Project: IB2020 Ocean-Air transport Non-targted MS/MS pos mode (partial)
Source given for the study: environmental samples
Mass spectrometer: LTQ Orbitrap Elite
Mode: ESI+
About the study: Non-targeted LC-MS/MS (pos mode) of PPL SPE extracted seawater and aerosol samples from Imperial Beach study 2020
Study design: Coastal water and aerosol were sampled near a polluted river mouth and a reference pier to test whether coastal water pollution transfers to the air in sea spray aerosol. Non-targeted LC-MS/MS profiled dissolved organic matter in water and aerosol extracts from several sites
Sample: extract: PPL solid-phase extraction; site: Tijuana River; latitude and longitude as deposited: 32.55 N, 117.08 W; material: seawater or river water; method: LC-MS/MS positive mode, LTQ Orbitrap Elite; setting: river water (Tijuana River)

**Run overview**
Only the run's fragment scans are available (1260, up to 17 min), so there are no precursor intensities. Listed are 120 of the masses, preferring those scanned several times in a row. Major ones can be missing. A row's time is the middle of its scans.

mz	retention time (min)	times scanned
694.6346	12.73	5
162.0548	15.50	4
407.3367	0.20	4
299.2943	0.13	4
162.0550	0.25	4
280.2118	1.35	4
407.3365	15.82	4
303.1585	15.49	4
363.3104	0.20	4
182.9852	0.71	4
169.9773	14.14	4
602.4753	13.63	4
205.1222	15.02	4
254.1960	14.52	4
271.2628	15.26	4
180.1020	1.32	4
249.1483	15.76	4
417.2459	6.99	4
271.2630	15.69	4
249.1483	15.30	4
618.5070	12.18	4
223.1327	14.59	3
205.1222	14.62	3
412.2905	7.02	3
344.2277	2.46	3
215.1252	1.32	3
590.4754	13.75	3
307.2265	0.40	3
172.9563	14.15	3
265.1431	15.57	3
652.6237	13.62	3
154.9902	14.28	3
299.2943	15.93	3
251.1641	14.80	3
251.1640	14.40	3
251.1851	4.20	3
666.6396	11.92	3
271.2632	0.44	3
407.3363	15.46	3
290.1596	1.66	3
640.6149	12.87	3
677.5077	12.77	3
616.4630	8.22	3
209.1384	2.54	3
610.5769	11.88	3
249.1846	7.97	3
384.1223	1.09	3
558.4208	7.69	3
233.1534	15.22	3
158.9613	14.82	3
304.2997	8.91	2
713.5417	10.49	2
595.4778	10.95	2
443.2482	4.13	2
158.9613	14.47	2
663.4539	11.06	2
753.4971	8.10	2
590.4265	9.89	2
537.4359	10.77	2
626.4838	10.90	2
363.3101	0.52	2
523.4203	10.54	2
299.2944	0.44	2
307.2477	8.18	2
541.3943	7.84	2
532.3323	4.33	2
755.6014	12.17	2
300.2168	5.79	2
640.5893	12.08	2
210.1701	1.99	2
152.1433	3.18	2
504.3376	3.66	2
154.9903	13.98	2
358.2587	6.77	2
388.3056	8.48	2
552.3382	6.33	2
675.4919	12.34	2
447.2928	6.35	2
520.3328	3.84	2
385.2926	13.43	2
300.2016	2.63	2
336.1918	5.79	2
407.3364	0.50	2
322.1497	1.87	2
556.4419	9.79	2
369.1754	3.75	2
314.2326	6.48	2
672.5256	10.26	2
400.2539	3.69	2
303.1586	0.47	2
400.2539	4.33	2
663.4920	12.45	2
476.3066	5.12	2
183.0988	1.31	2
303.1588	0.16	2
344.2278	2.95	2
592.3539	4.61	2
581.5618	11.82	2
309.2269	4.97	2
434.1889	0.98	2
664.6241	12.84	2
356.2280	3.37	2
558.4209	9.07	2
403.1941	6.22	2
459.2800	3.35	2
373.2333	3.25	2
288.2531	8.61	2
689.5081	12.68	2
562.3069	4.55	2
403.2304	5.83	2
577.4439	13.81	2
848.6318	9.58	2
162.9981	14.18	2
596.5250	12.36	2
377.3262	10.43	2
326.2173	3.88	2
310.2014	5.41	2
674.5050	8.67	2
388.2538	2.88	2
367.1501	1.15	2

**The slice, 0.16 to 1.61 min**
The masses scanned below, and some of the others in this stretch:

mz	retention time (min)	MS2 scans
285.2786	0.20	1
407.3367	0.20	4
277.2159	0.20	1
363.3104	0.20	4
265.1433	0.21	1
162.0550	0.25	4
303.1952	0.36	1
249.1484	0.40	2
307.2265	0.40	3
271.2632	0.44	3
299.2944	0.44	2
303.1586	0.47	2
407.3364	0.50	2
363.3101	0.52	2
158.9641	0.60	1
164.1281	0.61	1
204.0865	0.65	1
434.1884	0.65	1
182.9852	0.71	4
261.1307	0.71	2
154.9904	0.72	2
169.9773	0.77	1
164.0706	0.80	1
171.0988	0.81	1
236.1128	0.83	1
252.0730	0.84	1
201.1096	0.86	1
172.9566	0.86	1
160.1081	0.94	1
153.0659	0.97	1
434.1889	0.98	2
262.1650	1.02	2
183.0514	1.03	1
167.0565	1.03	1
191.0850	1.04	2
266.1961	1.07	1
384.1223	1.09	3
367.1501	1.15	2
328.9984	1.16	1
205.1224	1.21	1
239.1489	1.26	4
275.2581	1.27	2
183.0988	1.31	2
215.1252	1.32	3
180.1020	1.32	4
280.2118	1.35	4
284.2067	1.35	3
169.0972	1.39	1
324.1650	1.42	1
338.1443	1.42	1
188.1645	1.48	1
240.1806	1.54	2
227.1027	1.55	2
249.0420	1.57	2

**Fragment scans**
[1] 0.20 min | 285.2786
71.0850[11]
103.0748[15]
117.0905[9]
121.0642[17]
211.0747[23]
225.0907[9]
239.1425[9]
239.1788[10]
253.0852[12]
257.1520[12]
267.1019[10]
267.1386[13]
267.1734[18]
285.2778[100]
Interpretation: Ion formula C18H37O2+; adduct and structure open. This scan alone may not settle the call.

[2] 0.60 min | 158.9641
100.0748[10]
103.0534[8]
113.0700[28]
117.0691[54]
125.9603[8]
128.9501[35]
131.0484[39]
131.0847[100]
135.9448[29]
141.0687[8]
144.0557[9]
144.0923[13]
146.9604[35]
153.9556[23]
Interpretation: Unassigned.

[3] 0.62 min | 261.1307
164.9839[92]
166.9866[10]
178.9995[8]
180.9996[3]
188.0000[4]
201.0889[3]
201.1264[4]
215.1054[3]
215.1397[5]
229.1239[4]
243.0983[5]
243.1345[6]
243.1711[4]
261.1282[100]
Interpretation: Tentative composition C10H22NaO6+. This ion alone may not settle the call.

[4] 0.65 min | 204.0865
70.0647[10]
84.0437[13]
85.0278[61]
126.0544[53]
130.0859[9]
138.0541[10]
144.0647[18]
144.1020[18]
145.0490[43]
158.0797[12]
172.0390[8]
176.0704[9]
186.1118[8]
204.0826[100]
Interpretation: C8H14NO5+; most likely C8H13NO5 as [M+H]+. No structure assigned. Confidence 0.72.
Peaks:
- m/z 158.0797 C7H12NO3+ (loss of CH2O2)
- m/z 145.0490 C6H9O4+ (loss of C2H5NO)
- m/z 144.0647 C6H10NO3+ (loss of C2H4O2)
- m/z 138.0541 C7H8NO2+
- m/z 130.0859 C6H12NO2+ (loss of C2H2O3)
- m/z 126.0544 C6H8NO2+ (loss of C2H6O3)
- m/z 85.0278 C4H5O2+
- m/z 84.0437 C4H6NO+
- m/z 70.0647 C4H8N+

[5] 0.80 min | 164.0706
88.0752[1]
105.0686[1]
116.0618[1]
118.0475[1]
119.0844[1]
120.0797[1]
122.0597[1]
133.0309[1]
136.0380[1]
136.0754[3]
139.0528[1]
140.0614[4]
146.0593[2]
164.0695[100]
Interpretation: Tentative composition C9H10NO2+.

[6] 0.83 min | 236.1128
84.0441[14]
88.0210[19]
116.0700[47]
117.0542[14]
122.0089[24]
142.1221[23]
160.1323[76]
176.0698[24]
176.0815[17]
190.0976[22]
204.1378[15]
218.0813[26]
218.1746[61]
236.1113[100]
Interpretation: Tentative composition C9H18NO6+.

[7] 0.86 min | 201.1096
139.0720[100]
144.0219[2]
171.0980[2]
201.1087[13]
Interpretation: Candidate ion formulas, none certain: C8H18NaO4+ 0.09.

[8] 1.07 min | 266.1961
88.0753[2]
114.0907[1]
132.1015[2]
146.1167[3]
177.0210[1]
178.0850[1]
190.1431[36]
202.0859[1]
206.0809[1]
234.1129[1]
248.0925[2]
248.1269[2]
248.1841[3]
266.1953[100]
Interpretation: C12H28NO5+; most likely C12H27NO5 as [M+H]+. No structure assigned. Confidence 0.82.
Structure candidates for C12H27NO5 [M+H]+, most likely first:
- CC(O)COCCN(CCO)CCOCC(C)O (in silico) 15%
- OCCCOCCN(CCO)CCOCCCO (in silico) 5%
- other 80%
Peaks:
- m/z 266.1953 C12H28NO5+ (precursor)
- m/z 248.1841 C12H26NO4+ (loss of H2O)
- m/z 190.1431 C9H20NO3+ (loss of C3H8O2)
- m/z 146.1167 C7H16NO2+
- m/z 132.1015 C6H14NO2+
- m/z 88.0753 C4H10NO+

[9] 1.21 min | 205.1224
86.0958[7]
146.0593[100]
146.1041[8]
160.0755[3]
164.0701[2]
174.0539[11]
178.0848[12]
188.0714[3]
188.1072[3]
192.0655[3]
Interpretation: Tentative composition C13H17O2+. This ion alone may not settle the call. Much of the strong signal is not assigned to this ion.

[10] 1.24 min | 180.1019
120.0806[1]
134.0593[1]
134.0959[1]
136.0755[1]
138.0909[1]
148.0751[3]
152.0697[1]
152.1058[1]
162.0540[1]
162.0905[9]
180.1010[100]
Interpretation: C10H14NO2+; most likely C10H13NO2 as [M+H]+. No structure assigned. Confidence 0.92.
Structure candidates for C10H13NO2 [M+H]+, most likely first:
- fusaric acid, CCCCc1ccc(C(=O)O)nc1 10%
- 3-(5-ethyl-2-pyridinyl)propanoic acid, CCc1ccc(CCC(=O)O)nc1 4%
- other 86%
Peaks:
- m/z 180.1010 C10H14NO2+ (precursor)
- m/z 162.0905 C10H12NO+ (loss of H2O)
- m/z 152.1058 C9H14NO+ (loss of CO)
- m/z 152.0697 C8H10NO2+ (loss of C2H4)
- m/z 148.0751 C9H10NO+ (loss of CH4O)
- m/z 138.0909 C8H12NO+ (loss of C2H2O)
- m/z 136.0755 C8H10NO+ (loss of C2H4O)
- m/z 134.0959 C9H12N+ (loss of CH2O2)
- m/z 134.0593 C8H8NO+ (loss of C2H6O)
- m/z 120.0806 C8H10N+ (loss of C2H4O2)

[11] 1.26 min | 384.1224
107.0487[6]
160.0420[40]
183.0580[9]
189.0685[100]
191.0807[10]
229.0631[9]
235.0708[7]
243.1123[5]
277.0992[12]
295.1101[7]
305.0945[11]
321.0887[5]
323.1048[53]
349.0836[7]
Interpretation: [M+H]+ of C16H21N3O6S; a weak lead is amoxicilloic acid, CC1(C)SC(C(NC(=O)C(N)c2ccc(O)cc2)C(=O)O)NC1C(=O)O or something close to it. Confidence 0.52.
Peaks:
- m/z 349.0836 C16H17N2O5S+ (loss of H2O + NH3)
- m/z 323.1048 C15H19N2O4S+ (loss of CH3NO2)
- m/z 321.0887 C15H17N2O4S+ (loss of CH5NO2)
- m/z 305.0945 C15H17N2O3S+ (loss of CH5NO3)
- m/z 295.1101 C14H19N2O3S+ (loss of C2H3NO3)
- m/z 277.0992 C14H17N2O2S+
- m/z 243.1123 C14H15N2O2+
- m/z 235.0708 C11H11N2O4+
- m/z 229.0631 C9H13N2O3S+
- m/z 191.0807 C10H11N2O2+
- m/z 183.0580 C8H11N2OS+
- m/z 160.0420 C6H10NO2S+
- m/z 107.0487 C7H7O+

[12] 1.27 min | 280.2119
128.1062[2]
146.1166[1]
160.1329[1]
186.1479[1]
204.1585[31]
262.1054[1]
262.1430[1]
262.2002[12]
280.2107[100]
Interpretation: C13H30NO5+; most likely C13H29NO5 as [M+H]+. No structure assigned. Confidence 0.83.
Peaks:
- m/z 280.2107 C13H30NO5+ (precursor)
- m/z 262.2002 C13H28NO4+ (loss of H2O)
- m/z 204.1585 C10H22NO3+ (loss of C3H8O2)
- m/z 186.1479 C10H20NO2+
- m/z 128.1062 C7H14NO+

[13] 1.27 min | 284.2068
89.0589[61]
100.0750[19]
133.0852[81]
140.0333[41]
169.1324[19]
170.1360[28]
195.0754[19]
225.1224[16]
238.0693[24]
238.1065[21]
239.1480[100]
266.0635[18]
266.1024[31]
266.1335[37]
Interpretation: Ion formula C12H30NO6+; adduct and structure open. This scan alone may not settle the call.

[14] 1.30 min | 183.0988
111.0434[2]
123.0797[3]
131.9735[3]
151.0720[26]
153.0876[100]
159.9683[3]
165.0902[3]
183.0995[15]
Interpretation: Tentative composition C6H11N6O+. This spectrum alone may not be enough to confirm it. Confidence 0.52.

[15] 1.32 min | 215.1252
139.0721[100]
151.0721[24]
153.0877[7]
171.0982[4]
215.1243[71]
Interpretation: [M+H]+ of C7H14N6O2; a weak lead is 2-N,4-N-bis(methoxymethyl)-1,3,5-triazine-2,4,6-triamine, COCNc1nc(N)nc(NCOC)n1 or something close to it. Confidence 0.51.

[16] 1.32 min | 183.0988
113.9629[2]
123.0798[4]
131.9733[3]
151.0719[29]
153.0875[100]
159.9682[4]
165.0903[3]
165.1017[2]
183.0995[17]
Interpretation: Tentative composition C6H11N6O+. This spectrum alone may not be enough to confirm it. Confidence 0.55.

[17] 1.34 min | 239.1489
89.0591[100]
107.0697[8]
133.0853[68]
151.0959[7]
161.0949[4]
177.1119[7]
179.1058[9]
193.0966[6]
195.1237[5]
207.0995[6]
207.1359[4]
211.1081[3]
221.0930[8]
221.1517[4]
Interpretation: Candidate ion formulas, none certain: C10H23O6+ 0.59. The first would be C10H22O6 as [M+H]+. If C10H23O6+: assigned product ions: 177.1119 C8H17O4+, 151.0959 C6H15O4+, 133.0853 C6H13O3+, 107.0697 C4H11O3+, 89.0591 C4H9O2+.

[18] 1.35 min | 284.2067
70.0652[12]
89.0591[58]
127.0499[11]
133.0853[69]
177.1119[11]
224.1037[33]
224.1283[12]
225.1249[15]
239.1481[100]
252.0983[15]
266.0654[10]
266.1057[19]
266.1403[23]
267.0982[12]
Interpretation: C12H30NO6+; most likely C12H26O6 as [M+NH4]+. No structure assigned. This scan alone may not settle the call. Confidence 0.86.
Structure candidates for C12H26O6 [M+NH4]+, most likely first:
- 3,6,9,12,15-Pentaoxaheptadecan-1-ol, CCOCCOCCOCCOCCOCCO 49%
- other 51%
Peaks:
- m/z 239.1481 C10H23O6+ (loss of C2H7N)
- m/z 133.0853 C6H13O3+
- m/z 89.0591 C4H9O2+

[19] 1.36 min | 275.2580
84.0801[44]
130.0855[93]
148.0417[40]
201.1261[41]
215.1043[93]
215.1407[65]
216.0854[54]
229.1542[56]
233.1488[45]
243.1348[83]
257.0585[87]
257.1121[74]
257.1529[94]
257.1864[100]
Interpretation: No annotation.

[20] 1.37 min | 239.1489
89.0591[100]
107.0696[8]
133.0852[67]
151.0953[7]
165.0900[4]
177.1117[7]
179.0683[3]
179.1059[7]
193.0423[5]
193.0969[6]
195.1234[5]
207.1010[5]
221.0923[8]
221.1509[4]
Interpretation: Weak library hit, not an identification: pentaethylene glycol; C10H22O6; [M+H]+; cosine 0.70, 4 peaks. Candidate ion formulas, none certain: C10H23O6+ 0.85. The first would be C10H22O6 as [M+H]+. If C10H23O6+: fragment formulas: 177.1117 C8H17O4+, 151.0953 C6H15O4+, 133.0852 C6H13O3+, 107.0696 C4H11O3+, 89.0591 C4H9O2+.

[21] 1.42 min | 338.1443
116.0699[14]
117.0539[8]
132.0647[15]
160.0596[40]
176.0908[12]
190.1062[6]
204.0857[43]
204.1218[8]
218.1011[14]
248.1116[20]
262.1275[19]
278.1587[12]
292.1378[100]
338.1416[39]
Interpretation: C13H24NO9+; most likely C13H23NO9 as [M+H]+. No structure assigned. Confidence 0.84. Likely class: Carboxylic acids and derivatives.
Peaks:
- m/z 338.1416 C13H24NO9+ (precursor)
- m/z 292.1378 C12H22NO7+ (loss of CH2O2)
- m/z 262.1275 C11H20NO6+ (loss of C2H4O3)
- m/z 248.1116 C10H18NO6+ (loss of C3H6O3)
- m/z 218.1011 C9H16NO5+
- m/z 204.1218 C9H18NO4+
- m/z 204.0857 C8H14NO5+
- m/z 190.1062 C8H16NO4+
- m/z 176.0908 C7H14NO4+
- m/z 160.0596 C6H10NO4+
- m/z 132.0647 C5H10NO3+
- m/z 117.0539 C5H9O3+
- m/z 116.0699 C5H10NO2+

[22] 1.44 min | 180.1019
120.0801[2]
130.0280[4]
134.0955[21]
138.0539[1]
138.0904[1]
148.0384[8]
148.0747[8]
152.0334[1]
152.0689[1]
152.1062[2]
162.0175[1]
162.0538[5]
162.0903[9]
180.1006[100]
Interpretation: C10H14NO2+; most likely C10H13NO2 as [M+H]+. No structure assigned. Confidence 0.93.
Structure candidates for C10H13NO2 [M+H]+, most likely first:
- N-Methylphenylalanine, CNC(Cc1ccccc1)C(=O)O 6%
- fusaric acid, CCCCc1ccc(C(=O)O)nc1 4%
- other 90%
Peaks:
- m/z 180.1006 C10H14NO2+ (precursor)
- m/z 162.0903 C10H12NO+ (loss of H2O)
- m/z 152.1062 C9H14NO+ (loss of CO)
- m/z 152.0689 C8H10NO2+ (loss of C2H4)
- m/z 148.0747 C9H10NO+ (loss of CH4O)
- m/z 134.0955 C9H12N+ (loss of CH2O2)
- m/z 120.0801 C8H10N+ (loss of C2H4O2)

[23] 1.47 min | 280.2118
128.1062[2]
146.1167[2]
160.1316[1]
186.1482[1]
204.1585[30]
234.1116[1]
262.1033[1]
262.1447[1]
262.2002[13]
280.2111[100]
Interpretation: C13H30NO5+; most likely C13H29NO5 as [M+H]+. No structure assigned. Confidence 0.83.
Peaks:
- m/z 280.2111 C13H30NO5+ (precursor)
- m/z 262.2002 C13H28NO4+ (loss of H2O)
- m/z 204.1585 C10H22NO3+ (loss of C3H8O2)
- m/z 186.1482 C10H20NO2+
- m/z 146.1167 C7H16NO2+
- m/z 128.1062 C7H14NO+

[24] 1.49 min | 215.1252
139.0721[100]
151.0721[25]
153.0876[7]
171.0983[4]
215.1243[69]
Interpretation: [M+H]+ of C7H14N6O2; a weak lead is 2-N,4-N-bis(methoxymethyl)-1,3,5-triazine-2,4,6-triamine, COCNc1nc(N)nc(NCOC)n1 or something close to it. Confidence 0.51.

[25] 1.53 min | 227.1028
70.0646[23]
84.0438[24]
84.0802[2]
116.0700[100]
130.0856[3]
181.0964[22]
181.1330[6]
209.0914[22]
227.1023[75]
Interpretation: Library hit: PyroGlu-Pro; C10H14N2O4; [M+H]+; O=C1CCC(C(=O)N2CCCC2C(=O)O)N1.
Peaks:
- m/z 227.1023 C10H15N2O4+ (precursor)
- m/z 209.0914 C10H13N2O3+ (loss of H2O)
- m/z 181.0964 C9H13N2O2+ (loss of CH2O2)
- m/z 116.0700 C5H10NO2+
- m/z 84.0802 C5H10N+
- m/z 84.0438 C4H6NO+ from *C1CCC(=O)N1
- m/z 70.0646 C4H8N+ pyrrolinium (proline/pyrrolidine immonium)

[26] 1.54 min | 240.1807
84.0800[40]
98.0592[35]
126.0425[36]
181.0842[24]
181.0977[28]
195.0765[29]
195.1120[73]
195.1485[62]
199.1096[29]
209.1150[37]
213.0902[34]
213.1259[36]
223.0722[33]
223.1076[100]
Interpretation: Ion formula C10H26NO5+; adduct and structure open. This scan alone may not settle the call. Much of the strong signal is not assigned to this ion.

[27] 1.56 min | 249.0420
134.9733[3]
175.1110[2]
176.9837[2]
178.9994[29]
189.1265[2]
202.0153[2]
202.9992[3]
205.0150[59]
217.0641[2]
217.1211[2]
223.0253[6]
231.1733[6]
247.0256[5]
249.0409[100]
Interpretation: Likely iron adduct ion: FeC8H17O5+. Confidence 0.78.

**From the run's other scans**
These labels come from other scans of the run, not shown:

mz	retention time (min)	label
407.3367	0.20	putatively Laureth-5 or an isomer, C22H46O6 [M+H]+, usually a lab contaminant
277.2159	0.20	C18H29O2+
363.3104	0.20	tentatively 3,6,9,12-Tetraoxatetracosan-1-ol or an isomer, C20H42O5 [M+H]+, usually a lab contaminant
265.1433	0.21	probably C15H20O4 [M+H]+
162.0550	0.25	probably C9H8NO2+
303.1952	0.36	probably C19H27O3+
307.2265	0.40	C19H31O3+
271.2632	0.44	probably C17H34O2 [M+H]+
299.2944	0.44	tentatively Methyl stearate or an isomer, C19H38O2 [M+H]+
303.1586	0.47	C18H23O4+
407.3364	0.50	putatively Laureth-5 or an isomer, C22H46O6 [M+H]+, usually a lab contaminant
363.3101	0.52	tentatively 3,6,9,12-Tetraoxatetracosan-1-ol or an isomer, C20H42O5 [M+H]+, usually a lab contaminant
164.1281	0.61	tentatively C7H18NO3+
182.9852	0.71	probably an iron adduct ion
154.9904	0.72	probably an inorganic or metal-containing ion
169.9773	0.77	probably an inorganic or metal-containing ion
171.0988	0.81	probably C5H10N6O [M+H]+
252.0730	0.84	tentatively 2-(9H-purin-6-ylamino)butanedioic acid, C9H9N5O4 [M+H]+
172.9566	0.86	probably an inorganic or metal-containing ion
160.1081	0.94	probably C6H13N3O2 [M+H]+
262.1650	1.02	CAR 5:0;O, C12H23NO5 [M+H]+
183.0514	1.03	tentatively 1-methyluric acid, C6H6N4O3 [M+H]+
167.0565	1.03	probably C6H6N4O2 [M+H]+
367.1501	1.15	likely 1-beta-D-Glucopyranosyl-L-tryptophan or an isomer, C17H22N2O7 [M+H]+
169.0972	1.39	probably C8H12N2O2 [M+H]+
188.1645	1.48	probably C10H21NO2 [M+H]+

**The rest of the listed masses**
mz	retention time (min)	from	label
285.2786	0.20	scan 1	probably C18H37O2+
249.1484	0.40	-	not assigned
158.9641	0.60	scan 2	not assigned
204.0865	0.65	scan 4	probably C8H13NO5 [M+H]+
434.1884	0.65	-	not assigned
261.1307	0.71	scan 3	tentatively C10H22NaO6+
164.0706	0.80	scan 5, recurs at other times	tentatively C9H10NO2+ (perhaps background, or a peak's tail)
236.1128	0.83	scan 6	tentatively C9H18NO6+
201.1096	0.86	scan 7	not assigned
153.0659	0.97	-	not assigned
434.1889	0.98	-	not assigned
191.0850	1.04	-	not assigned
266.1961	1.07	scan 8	probably C12H27NO5 [M+H]+
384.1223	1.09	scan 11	tentatively amoxicilloic acid or an isomer, C16H21N3O6S [M+H]+
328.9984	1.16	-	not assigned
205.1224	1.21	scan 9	tentatively C13H17O2+ (the spectrum may be mixed)
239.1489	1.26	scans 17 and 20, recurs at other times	not assigned (perhaps background, or a peak's tail)
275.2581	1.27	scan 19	not assigned
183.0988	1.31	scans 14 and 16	tentatively C6H11N6O+
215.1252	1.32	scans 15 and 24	tentatively 2-N,4-N-bis(methoxymethyl)-1,3,5-triazine-2,4,6-triamine or an isomer, C7H14N6O2 [M+H]+, usually a lab contaminant
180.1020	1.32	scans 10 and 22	probably C10H13NO2 [M+H]+
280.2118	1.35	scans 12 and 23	probably C13H29NO5 [M+H]+
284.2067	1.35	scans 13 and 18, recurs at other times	probably C12H26O6 [M+NH4]+ (perhaps background, or a peak's tail)
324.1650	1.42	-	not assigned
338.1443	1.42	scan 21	probably C13H23NO9 [M+H]+
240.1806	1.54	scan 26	probably C10H26NO5+ (the spectrum may be mixed)
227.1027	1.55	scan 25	putatively PyroGlu-Pro, C10H14N2O4 [M+H]+
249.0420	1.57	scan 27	probably an iron adduct ion